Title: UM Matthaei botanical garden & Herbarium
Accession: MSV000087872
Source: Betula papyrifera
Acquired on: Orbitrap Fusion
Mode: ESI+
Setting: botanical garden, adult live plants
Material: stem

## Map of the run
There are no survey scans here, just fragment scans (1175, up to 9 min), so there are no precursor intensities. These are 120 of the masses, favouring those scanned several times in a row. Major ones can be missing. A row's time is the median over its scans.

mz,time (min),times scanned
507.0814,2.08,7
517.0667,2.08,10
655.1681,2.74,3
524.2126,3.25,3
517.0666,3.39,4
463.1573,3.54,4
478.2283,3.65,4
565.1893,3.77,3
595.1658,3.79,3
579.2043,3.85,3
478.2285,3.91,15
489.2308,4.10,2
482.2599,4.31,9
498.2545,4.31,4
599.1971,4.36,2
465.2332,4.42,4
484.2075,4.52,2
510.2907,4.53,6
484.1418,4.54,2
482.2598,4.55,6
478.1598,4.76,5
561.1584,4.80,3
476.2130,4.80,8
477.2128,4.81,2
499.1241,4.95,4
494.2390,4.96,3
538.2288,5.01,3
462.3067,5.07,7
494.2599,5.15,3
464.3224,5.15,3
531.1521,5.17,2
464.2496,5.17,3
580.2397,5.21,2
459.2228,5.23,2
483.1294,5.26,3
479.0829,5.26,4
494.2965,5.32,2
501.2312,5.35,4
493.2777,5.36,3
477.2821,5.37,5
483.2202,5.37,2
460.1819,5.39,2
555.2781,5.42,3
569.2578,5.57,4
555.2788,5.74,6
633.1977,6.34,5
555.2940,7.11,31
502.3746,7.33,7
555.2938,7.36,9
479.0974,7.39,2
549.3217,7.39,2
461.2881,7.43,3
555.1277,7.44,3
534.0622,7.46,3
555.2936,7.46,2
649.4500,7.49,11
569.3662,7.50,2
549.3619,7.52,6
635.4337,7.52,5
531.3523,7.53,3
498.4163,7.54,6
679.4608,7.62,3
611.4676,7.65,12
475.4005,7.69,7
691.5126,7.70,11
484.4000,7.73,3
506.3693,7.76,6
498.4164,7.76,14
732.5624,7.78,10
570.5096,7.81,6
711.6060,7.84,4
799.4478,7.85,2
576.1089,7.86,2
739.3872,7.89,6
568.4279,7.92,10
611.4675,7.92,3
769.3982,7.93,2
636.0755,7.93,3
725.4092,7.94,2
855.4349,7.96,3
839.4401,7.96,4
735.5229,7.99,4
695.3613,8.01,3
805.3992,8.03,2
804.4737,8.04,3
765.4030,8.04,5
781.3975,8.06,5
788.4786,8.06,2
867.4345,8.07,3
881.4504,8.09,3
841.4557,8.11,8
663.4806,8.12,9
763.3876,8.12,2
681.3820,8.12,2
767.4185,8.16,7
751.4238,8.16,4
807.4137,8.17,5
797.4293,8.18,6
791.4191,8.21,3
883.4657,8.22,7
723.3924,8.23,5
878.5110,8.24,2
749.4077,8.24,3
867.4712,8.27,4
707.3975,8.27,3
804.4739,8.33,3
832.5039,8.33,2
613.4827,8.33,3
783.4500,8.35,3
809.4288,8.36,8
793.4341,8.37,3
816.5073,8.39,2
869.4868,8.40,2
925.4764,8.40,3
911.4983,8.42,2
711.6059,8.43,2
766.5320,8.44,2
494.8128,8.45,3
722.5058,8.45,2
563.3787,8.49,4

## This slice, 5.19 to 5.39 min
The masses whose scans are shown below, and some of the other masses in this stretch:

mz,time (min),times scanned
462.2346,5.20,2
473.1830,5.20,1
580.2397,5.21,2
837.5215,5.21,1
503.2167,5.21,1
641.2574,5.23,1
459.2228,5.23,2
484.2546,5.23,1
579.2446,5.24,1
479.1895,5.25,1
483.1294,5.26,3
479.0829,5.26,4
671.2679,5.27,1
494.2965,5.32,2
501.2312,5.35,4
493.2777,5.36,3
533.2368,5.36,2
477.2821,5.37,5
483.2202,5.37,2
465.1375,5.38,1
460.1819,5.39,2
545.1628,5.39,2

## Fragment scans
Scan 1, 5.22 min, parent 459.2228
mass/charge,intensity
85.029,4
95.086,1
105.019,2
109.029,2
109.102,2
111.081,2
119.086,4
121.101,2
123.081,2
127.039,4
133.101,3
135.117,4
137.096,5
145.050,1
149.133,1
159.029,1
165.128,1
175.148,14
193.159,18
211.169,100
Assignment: Peaks explained: 211.169 C13H23O2+, 193.159 C13H21O+, 175.148 C13H19+, 137.096 C9H13O+, 135.117 C10H15+, 127.039 C6H7O3+. Ion formula C22H35O10+; adduct and structure open. Estimated probability 1.00.

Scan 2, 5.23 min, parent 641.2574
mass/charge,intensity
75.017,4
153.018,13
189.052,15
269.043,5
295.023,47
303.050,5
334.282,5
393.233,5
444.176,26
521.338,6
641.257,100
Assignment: Ion C32H42NaO12+, likely [M+Na]+ of C32H42O12; structure open. A better scan would help confirm this. Estimated probability 0.89.
Ranked candidates for C32H42O12 [M+Na]+: COc1cc(C(O)C(CO)Oc2c(OC)cc(CC(CO)C(CO)Cc3cc(OC)c(O)c(OC)c3)cc2OC)ccc1O (in silico) 15% | other 85%

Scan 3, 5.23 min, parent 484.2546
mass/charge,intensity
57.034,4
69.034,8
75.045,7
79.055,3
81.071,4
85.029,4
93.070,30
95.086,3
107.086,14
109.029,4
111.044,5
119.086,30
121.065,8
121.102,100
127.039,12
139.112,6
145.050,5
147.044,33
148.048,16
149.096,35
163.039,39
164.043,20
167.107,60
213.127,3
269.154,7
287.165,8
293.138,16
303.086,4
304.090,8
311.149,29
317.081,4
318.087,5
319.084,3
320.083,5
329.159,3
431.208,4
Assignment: Ion C24H38NO9+, likely [M+NH4]+ of C24H34O9; structure open. Estimated probability 0.95. Class: Saccharolipids.

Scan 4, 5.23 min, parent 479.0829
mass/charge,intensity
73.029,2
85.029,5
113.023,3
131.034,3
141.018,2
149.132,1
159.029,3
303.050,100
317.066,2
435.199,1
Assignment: Assigned product ions: 303.050 C15H11O7+, 159.029 C6H7O5+, 85.029 C4H5O2+. Putatively Quercetin-3-O-glucuronide (C21H18O13, [M+H]+): OC1C(C(=O)O)OC(Oc2c(-c3ccc(O)c(O)c3)oc3cc(O)cc(O)c3c2=O)C(O)C1O Stereochemistry is not determined.

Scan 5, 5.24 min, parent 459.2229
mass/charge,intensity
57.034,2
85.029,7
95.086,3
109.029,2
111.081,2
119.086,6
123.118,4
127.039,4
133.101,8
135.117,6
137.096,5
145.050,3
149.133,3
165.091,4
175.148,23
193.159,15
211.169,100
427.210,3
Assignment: Ion formula C22H35O10+; adduct and structure open. Estimated probability 1.00.

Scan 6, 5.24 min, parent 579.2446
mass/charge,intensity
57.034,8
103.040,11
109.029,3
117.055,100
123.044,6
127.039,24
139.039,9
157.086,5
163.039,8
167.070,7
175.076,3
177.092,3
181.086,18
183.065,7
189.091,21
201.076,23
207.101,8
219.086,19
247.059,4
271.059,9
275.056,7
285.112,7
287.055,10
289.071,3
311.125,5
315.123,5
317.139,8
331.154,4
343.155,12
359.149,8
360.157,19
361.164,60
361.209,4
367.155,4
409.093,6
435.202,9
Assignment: Fragments: 361.164 C20H25O6+, 117.055 C5H9O3+. Best ion formula, uncertain: C29H39O12+. Estimated probability 0.63.

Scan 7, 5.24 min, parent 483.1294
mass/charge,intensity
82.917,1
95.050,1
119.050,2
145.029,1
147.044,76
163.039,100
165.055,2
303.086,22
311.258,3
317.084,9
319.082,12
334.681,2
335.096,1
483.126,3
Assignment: Peaks explained: 163.039 C9H7O3+, 147.044 C9H7O2+. Ion formula C25H23O10+; adduct and structure open. Estimated probability 1.00.

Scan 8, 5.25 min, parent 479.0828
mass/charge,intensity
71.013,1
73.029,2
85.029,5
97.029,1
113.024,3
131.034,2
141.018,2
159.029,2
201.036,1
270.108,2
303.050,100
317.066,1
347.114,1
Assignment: Fragments: 303.050 C15H11O7+, 85.029 C4H5O2+. [M+H]+ of Quercetin-3-O-glucuronide (C21H18O13); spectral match. O=C(O)C1OC(Oc2c(-c3ccc(O)c(O)c3)oc3cc(O)cc(O)c3c2=O)C(O)C(O)C1O No standard was run, so an isomer is possible. Belongs to Phenylpropanoids and polyketides / Flavonoids.

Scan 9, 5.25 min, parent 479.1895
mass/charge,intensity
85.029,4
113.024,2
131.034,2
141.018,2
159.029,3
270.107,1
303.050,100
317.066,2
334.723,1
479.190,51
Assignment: Best ion formula, uncertain: C22H32NaO10+. A better scan would help confirm this.

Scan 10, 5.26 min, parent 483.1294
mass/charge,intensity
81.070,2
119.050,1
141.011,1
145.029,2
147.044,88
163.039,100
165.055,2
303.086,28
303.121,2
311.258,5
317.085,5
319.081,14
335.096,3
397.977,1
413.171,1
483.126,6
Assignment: Fragments: 319.081 C16H15O7+, 303.086 C16H15O6+, 163.039 C9H7O3+, 147.044 C9H7O2+. Ion formula C25H23O10+; adduct and structure open. Estimated probability 1.00.

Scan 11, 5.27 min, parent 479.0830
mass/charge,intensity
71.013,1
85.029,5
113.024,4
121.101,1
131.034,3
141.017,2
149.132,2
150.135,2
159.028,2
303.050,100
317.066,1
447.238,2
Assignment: Neutral losses: C6H8O6 (an anhydro-hexuronic acid) to 303.050. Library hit: Quercetin-3-O-glucuronide; C21H18O13; [M+H]+; c1(=O)c(OC2OC(C(=O)O)C(O)C(O)C2O)c(-c2ccc(O)c(O)c2)oc2cc(O)cc(O)c12. A positional isomer or stereoisomer could give the same spectrum. Class: Flavonoids.

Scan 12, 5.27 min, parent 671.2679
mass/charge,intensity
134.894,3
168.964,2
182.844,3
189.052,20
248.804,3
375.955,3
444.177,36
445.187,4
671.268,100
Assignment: Ion C33H44NaO13+, likely [M+Na]+ of C33H44O13; structure open. A better scan would help confirm this. Estimated probability 0.88.

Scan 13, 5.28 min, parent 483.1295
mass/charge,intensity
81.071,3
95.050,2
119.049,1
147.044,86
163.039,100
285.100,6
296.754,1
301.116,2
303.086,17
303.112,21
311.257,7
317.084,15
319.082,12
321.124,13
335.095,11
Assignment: Peaks explained: 319.082 C16H15O7+, 303.086 C16H15O6+, 163.039 C9H7O3+, 147.044 C9H7O2+. Ion formula C25H23O10+; adduct and structure open. Estimated probability 1.00.

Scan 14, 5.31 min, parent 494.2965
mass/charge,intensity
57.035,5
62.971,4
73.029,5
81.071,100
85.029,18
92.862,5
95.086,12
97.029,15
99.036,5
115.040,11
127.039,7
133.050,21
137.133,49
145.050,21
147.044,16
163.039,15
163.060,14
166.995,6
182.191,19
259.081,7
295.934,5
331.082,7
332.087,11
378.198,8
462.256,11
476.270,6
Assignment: Assigned ions: 182.191 C12H24N+, 145.050 C6H9O4+, 137.133 C10H17+, 133.050 C5H9O4+, 85.029 C4H5O2+, 81.071 C6H9+. Ion C23H44NO10+, likely [M+NH4]+ of C23H40O10; structure open. Estimated probability 0.90.

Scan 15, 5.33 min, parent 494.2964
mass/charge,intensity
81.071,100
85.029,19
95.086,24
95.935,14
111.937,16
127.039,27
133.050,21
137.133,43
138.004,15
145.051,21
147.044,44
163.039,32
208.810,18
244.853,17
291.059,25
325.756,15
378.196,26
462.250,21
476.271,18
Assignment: Ion C23H44NO10+, likely [M+NH4]+ of C23H40O10; structure open. A better scan would help confirm this. Estimated probability 0.86.

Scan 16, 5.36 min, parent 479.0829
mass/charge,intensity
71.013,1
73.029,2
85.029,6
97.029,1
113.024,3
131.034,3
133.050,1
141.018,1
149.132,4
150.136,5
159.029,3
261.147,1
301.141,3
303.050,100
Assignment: Losses: C6H8O6 (an anhydro-hexuronic acid) to 303.050. Level 2: Quercetin-3-O-glucuronide | C21H18O13 | [M+H]+ | O=C(O)C1OC(Oc2c(-c3ccc(O)c(O)c3)oc3cc(O)cc(O)c3c2=O)C(O)C(O)C1O No standard was run, so an isomer is possible.

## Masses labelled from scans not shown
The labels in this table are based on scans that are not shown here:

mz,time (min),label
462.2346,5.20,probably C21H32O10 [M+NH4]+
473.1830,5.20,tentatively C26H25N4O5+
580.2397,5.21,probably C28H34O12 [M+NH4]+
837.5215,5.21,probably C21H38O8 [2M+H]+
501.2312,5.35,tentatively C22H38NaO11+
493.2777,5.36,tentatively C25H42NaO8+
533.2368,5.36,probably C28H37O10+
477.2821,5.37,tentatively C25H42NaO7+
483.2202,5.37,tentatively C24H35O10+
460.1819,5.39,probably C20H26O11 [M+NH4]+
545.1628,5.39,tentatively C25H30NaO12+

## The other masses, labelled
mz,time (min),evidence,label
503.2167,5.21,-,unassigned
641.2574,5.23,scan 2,probably C32H42O12 [M+Na]+
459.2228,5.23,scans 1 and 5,C22H35O10+
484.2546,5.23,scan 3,probably C24H34O9 [M+NH4]+
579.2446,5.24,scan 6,tentatively C29H39O12+
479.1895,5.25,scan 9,tentatively C22H32NaO10+
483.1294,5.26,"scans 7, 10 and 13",C25H23O10+
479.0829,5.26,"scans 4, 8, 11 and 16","putatively Quercetin-3-O-glucuronide or an isomer, C21H18O13 [M+H]+"
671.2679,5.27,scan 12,probably C33H44O13 [M+Na]+
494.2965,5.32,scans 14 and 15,probably C23H40O10 [M+NH4]+
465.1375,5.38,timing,probably [M+Na]+ of the molecule that gives 460.1819 (C20H26O11)

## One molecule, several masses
- At 5.39 min, 2 masses probably come from one molecule, C20H26O11: 460.1819 [M+NH4]+ and 465.1375 [M+Na]+.